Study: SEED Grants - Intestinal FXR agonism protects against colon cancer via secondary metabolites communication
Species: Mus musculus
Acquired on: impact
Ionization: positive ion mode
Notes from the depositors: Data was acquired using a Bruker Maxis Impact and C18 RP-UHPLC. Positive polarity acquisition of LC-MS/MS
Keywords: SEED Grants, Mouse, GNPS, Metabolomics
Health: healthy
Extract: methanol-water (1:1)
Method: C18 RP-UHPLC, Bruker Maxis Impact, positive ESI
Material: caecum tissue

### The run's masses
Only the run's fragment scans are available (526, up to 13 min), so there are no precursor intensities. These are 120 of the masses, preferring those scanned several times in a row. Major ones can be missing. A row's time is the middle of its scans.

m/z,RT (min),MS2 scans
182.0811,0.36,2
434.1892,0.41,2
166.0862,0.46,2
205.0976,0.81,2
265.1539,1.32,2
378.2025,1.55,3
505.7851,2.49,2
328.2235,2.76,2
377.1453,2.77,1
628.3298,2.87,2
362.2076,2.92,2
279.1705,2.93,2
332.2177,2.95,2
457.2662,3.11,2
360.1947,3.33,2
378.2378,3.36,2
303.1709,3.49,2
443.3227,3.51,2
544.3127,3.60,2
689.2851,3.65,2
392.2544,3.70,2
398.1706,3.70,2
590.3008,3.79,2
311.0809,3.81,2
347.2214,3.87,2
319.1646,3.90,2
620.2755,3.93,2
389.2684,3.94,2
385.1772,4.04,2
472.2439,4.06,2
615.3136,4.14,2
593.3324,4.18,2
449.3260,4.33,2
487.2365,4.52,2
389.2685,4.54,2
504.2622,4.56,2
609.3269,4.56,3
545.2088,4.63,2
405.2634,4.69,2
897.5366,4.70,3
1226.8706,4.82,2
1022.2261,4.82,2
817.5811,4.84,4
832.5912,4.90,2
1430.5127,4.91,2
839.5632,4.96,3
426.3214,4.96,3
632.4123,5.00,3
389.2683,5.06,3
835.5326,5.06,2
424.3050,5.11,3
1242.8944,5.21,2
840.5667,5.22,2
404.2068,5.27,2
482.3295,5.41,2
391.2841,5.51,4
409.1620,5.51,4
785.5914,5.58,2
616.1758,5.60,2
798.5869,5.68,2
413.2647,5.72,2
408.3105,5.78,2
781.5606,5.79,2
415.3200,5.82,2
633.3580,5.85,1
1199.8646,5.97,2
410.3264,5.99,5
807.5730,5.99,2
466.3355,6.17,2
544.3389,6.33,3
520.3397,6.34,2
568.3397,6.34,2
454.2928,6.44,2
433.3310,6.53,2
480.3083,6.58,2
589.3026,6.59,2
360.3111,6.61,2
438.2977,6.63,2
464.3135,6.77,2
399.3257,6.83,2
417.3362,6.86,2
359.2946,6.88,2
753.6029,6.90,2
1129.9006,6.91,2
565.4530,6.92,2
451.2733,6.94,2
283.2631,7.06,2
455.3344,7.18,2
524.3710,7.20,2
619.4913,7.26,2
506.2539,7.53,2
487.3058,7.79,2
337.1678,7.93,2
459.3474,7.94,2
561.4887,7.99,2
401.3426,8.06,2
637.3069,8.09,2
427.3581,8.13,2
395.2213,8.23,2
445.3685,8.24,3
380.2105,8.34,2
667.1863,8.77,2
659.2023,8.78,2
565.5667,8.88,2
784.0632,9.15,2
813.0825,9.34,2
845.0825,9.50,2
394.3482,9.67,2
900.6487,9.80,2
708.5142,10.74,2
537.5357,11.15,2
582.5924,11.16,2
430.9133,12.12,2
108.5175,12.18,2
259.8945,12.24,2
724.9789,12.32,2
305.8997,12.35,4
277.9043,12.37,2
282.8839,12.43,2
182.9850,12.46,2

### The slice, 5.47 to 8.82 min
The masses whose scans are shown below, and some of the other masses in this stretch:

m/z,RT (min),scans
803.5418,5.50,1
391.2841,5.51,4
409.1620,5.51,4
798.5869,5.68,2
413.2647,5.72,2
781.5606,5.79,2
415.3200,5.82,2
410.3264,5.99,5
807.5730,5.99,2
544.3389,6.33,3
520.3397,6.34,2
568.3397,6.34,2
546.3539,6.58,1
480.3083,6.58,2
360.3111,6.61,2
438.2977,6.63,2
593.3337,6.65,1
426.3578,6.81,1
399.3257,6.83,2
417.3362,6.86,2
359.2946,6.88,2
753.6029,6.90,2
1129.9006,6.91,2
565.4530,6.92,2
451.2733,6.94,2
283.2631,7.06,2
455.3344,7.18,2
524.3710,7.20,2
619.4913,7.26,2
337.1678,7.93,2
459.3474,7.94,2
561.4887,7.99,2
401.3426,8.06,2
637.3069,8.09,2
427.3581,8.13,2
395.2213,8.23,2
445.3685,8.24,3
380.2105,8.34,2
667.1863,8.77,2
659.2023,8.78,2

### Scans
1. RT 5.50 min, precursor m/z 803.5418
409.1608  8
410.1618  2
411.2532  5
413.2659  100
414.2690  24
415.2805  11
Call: Ion formula C48H76NaO8+; adduct and structure open. (p = 1.00). Class: Steroids and steroid derivatives.
Fragment ions: 409.1608 = C22H26NaO6+; 411.2532 = C26H35O4+; 413.2659 = C24H38NaO4+; 415.2805 = C24H40NaO4+

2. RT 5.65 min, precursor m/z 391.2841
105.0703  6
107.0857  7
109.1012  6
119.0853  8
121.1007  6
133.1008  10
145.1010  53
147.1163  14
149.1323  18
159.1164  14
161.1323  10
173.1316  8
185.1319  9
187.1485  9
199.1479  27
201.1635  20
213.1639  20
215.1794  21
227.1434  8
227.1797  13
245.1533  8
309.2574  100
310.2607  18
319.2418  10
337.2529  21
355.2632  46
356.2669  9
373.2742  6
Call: Neutral formula C24H38O4 ([M+H]+); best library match 12-Ketolithocholic acid, SMILES CC(CCC(=O)O)C1CCC2C3CCC4CC(O)CCC4(C)C3CC(=O)C12C. Compound class: Lipids and lipid-like molecules > Steroids and steroid derivatives.
Fragment ions: 105.0703 = C8H9+; 107.0857 = C8H11+; 109.1012 = C8H13+; 119.0853 = C9H11+; 121.1007 = C9H13+; 133.1008 = C10H13+; 145.1010 = C11H13+; 147.1163 = C11H15+; 149.1323 = C11H17+; 159.1164 = C12H15+; 161.1323 = C12H17+; 173.1316 = C13H17+; 185.1319 = C14H17+; 187.1485 = C14H19+; 199.1479 = C15H19+; 201.1635 = C15H21+; 213.1639 = C16H21+; 215.1794 = C16H23+; 227.1797 = C17H23+; 245.1533 = C16H21O2+; 309.2574 = C23H33+; 319.2418 = C24H31+; 337.2529 = C24H33O+ (loss of 3 H2O); 355.2632 = C24H35O2+ (loss of 2 H2O); 373.2742 = C24H37O3+ (loss of H2O)

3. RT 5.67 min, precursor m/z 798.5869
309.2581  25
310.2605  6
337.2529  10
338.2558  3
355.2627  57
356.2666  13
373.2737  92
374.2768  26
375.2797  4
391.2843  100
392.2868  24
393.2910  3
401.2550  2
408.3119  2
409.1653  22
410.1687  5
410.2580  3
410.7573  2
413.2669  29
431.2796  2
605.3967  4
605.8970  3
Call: Ion formula C48H80NO8+; adduct and structure open. Another ion of the same compound would help confirm this. (p = 0.94).
Fragment ions: 309.2581 = C23H33+; 337.2529 = C24H33O+; 355.2627 = C24H35O2+; 373.2737 = C24H37O3+; 391.2843 = C24H39O4+; 413.2669 = C26H37O4+

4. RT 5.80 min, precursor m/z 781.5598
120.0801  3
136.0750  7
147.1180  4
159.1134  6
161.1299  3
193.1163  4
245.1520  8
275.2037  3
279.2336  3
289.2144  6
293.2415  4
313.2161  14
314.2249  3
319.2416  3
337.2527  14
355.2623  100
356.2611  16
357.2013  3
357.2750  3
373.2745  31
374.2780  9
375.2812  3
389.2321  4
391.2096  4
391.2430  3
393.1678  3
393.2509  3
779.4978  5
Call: Ion formula C48H77O8+; adduct and structure open. (p = 0.97).
Fragment ions: 313.2161 = C21H29O2+; 337.2527 = C24H33O+; 355.2623 = C24H35O2+

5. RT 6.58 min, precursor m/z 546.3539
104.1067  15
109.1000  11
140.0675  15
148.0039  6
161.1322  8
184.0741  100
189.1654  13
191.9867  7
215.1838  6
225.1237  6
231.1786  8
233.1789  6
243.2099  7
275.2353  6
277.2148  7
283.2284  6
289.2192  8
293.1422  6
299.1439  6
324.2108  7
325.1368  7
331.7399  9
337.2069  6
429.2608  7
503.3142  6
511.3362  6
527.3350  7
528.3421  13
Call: lysophosphatidylcholine; LPC 20:3; C28H52NO7P; [M+H]+. Double-bond position and branching are not determined.
Fragment ions: 104.1067 = C5H14NO+; 161.1322 = C12H17+; 243.2099 = C18H27+; 277.2148 = C18H29O2+

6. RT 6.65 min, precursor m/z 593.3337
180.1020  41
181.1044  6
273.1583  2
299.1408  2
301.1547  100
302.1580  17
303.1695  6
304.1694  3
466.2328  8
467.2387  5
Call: C33H45N4O6+; most likely C33H44N4O6 as [M+H]+. No structure assigned. (p = 0.98).
Fragment ions: 180.1020 = C10H14NO2+; 301.1547 = C17H21N2O3+; 303.1695 = C17H23N2O3+; 466.2328 = C26H32N3O5+
Chance of each structure for C33H44N4O6 [M+H]+: Urobilinogen, CCC1=C(C)C(Cc2[nH]c(Cc3[nH]c(CC4NC(=O)C(C)=C4CC)c(C)c3CCC(=O)O)c(CCC(=O)O)c2C)NC1=O, p=45%; other, p=55%

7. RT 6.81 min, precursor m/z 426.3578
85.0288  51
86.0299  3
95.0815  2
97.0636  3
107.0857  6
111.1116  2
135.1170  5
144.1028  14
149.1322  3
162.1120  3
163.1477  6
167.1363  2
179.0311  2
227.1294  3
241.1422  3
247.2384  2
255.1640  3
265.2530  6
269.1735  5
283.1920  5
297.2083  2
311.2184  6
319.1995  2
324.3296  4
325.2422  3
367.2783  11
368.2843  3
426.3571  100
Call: Ion formula C25H48NO4+; adduct and structure open. (p = 0.98). Class: Fatty Acyls.
Fragment ions: 85.0288 = C4H5O2+; 107.0857 = C8H11+; 135.1170 = C10H15+; 149.1322 = C11H17+; 162.1120 = C7H16NO3+; 163.1477 = C12H19+; 241.1422 = C13H21O4+; 265.2530 = C18H33O+; 269.1735 = C15H25O4+; 426.3571 = precursor

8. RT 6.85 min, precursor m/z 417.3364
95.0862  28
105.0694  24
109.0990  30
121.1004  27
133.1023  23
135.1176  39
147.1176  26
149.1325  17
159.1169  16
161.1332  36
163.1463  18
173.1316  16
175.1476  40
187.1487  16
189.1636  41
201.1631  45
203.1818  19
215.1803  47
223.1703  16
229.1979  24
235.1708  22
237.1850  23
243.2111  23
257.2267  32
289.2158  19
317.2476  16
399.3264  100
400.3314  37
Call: Ion formula C27H45O3+; adduct and structure open. (p = 1.00). Class: Steroids and steroid derivatives.
Fragment ions: 95.0862 = C7H11+; 105.0694 = C8H9+; 121.1004 = C9H13+; 135.1176 = C10H15+; 147.1176 = C11H15+; 149.1325 = C11H17+; 159.1169 = C12H15+; 161.1332 = C12H17+; 173.1316 = C13H17+; 175.1476 = C13H19+; 187.1487 = C14H19+; 189.1636 = C14H21+; 201.1631 = C15H21+; 237.1850 = C15H25O2+; 243.2111 = C18H27+; 257.2267 = C19H29+; 289.2158 = C19H29O2+; 317.2476 = C21H33O2+; 399.3264 = C27H43O2+ (loss of H2O)

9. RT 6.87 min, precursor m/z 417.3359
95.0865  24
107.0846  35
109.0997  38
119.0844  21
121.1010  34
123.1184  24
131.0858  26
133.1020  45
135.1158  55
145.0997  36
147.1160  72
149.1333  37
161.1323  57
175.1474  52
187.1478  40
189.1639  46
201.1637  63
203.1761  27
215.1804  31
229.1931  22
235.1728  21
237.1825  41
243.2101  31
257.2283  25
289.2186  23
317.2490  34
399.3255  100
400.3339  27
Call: Ion formula C27H45O3+; adduct and structure open. (p = 1.00). Class: Steroids and steroid derivatives.
Fragment ions: 107.0846 = C8H11+; 119.0844 = C9H11+; 121.1010 = C9H13+; 131.0858 = C10H11+; 135.1158 = C10H15+; 147.1160 = C11H15+; 161.1323 = C12H17+; 175.1474 = C13H19+; 187.1478 = C14H19+; 189.1639 = C14H21+; 201.1637 = C15H21+; 243.2101 = C18H27+; 399.3255 = C27H43O2+ (loss of H2O); 400.3339 = C27H44O2+•

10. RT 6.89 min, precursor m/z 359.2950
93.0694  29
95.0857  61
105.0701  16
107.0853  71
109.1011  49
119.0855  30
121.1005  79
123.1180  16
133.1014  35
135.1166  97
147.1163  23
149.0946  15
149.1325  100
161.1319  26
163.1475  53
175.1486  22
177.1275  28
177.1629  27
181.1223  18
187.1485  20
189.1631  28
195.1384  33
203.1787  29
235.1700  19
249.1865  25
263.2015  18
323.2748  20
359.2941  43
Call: Ion formula C24H39O2+; adduct and structure open. (p = 1.00).
Fragment ions: 93.0694 = C7H9+; 95.0857 = C7H11+; 105.0701 = C8H9+; 107.0853 = C8H11+; 109.1011 = C8H13+; 119.0855 = C9H11+; 121.1005 = C9H13+; 133.1014 = C10H13+; 135.1166 = C10H15+; 147.1163 = C11H15+; 149.1325 = C11H17+; 161.1319 = C12H17+; 163.1475 = C12H19+; 175.1486 = C13H19+; 177.1275 = C12H17O+; 177.1629 = C13H21+; 181.1223 = C11H17O2+; 187.1485 = C14H19+; 189.1631 = C14H21+; 195.1384 = C12H19O2+; 203.1787 = C15H23+; 359.2941 = precursor

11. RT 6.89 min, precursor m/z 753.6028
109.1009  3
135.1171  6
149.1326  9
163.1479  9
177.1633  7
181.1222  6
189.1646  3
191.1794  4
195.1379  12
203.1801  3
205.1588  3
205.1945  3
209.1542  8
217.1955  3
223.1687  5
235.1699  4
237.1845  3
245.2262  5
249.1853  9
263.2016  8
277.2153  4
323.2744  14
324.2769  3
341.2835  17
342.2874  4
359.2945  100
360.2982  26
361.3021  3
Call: Ion formula C48H81O6+; adduct and structure open. (p = 1.00). Class: Steroids and steroid derivatives.
Fragment ions: 135.1171 = C10H15+; 149.1326 = C11H17+; 163.1479 = C12H19+; 177.1633 = C13H21+; 181.1222 = C11H17O2+; 195.1379 = C12H19O2+; 209.1542 = C13H21O2+; 223.1687 = C14H23O2+; 235.1699 = C15H23O2+; 245.2262 = C18H29+; 249.1853 = C16H25O2+; 341.2835 = C24H37O+; 359.2945 = C24H39O2+

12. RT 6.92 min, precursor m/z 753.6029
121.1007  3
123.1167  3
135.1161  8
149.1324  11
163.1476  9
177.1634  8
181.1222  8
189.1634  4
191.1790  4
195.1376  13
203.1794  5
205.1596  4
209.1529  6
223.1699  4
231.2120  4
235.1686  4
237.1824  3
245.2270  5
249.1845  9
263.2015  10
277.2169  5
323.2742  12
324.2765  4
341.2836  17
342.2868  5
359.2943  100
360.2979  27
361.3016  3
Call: Ion formula C48H81O6+; adduct and structure open. (p = 1.00). Class: Steroids and steroid derivatives.
Fragment ions: 135.1161 = C10H15+; 149.1324 = C11H17+; 163.1476 = C12H19+; 177.1634 = C13H21+; 181.1222 = C11H17O2+; 195.1376 = C12H19O2+; 203.1794 = C15H23+; 209.1529 = C13H21O2+; 223.1699 = C14H23O2+; 245.2270 = C18H29+; 249.1845 = C16H25O2+; 341.2836 = C24H37O+; 359.2943 = C24H39O2+

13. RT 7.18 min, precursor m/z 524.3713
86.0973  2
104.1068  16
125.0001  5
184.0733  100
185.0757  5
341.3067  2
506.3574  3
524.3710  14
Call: LPC 18:0, C26H54NO7P, [M+H]+; lysophosphatidylcholine by its class-specific fragments. The spectrum gives chain length, not branching or attachment site.
Fragment ions: 104.1068 = C5H14NO+; 125.0001 = C2H6O4P+; 184.0733 = C5H15NO4P+; 524.3710 = precursor

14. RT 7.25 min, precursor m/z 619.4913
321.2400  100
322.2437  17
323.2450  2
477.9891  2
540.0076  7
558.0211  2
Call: Ion formula C36H68NaO6+; adduct and structure open. (p = 0.90).
Fragment ions: 321.2400 = C18H34NaO3+

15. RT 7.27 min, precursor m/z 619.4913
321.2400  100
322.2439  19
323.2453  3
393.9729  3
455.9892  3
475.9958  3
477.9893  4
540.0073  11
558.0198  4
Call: Ion formula C36H68NaO6+; adduct and structure open. (p = 0.90).
Fragment ions: 321.2400 = C18H34NaO3+

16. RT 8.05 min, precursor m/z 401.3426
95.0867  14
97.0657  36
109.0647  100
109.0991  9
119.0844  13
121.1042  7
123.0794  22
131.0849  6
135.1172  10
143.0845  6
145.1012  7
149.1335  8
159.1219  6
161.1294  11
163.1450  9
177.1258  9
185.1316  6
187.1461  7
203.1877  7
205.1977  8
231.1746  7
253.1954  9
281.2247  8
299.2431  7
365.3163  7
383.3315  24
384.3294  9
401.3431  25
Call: C27H45O2+; most likely C27H44O2 as [M+H]+. No structure assigned. (p = 0.92). Class: Steroids and steroid derivatives.
Fragment ions: 109.0647 = C7H9O+; 119.0844 = C9H11+; 123.0794 = C8H11O+; 131.0849 = C10H11+; 135.1172 = C10H15+; 143.0845 = C11H11+; 145.1012 = C11H13+; 185.1316 = C14H17+; 231.1746 = C16H23O+; 383.3315 = C27H43O+ (loss of H2O); 401.3431 = precursor
Chance of each structure for C27H44O2 [M+H]+: CC(C)CC(O)CC(C)C1CCC2C3CCC4=CC(=O)CCC4(C)C3CCC12C, p=23%; 3-oxocholest-4-en-26-ol, CC(CO)CCCC(C)C1CCC2C3CCC4=CC(=O)CCC4(C)C3CCC12C, p=8%; CC(CCCC(C)(C)O)C1CCC2C3CC=C4CC(=O)CCC4(C)C3CCC12C, p=3%; other, p=66%

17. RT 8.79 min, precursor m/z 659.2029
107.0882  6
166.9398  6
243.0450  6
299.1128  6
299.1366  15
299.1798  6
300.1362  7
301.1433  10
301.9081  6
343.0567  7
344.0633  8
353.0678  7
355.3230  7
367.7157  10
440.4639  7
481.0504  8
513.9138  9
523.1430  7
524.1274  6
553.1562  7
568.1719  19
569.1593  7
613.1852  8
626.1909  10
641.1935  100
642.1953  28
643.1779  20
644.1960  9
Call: Ion C32H38BrF2N4O4+; neutral C32H37BrF2N4O4, RDBE 15; structure open.
Fragment ions: 299.1366 = C16H28Br+; 301.1433 = C18H21O4+; 353.0678 = C17H10FN4O4+; 481.0504 = C22H18BrN4O4+; 523.1430 = C30H30BrF2O+; 569.1593 = C30H32BrF2N2O2+ (loss of C2H6N2O2); 626.1909 = C31H36BrFN4O4+•; 641.1935 = C32H36BrF2N4O3+ (loss of H2O)

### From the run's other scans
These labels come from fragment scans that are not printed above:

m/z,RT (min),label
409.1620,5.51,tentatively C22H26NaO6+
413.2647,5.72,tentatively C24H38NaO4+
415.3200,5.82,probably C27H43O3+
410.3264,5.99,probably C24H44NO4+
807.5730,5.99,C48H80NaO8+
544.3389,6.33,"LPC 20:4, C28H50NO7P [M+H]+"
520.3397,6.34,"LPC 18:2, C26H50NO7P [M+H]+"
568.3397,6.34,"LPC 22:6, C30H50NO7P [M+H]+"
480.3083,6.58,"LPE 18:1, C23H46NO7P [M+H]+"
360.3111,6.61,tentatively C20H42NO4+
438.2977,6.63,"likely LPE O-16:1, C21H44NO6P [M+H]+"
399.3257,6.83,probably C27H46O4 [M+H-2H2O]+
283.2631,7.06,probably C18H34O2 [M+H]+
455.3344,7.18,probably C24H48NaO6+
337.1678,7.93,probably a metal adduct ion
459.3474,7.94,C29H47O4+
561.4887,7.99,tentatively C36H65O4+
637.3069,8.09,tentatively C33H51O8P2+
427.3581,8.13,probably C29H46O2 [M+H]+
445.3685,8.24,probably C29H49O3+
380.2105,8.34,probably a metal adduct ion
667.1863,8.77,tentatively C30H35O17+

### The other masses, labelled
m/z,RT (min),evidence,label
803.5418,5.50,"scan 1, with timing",probably [2M+Na]+ of the molecule that gives 391.2841 (putatively 12-Ketolithocholic acid)
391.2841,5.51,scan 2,"putatively 12-Ketolithocholic acid, C24H38O4 [M+H]+"
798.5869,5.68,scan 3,probably C48H80NO8+
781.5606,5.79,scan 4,C48H77O8+
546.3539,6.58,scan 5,"LPC 20:3, C28H52NO7P [M+H]+"
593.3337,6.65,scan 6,probably C33H44N4O6 [M+H]+
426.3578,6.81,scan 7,C25H48NO4+
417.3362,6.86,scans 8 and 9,C27H45O3+
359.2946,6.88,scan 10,C24H39O2+
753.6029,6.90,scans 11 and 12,C48H81O6+
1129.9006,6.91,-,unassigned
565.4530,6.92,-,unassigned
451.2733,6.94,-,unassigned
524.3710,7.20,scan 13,"LPC 18:0, C26H54NO7P [M+H]+"
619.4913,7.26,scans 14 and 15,C36H68NaO6+
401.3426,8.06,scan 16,probably C27H44O2 [M+H]+
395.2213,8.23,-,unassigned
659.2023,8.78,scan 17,C32H38BrF2N4O4+

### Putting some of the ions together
- At 5.51 min, 2 masses probably come from one molecule, putatively 12-Ketolithocholic acid (C24H38O4): 391.2841 [M+H]+ and 803.5418 [2M+Na]+.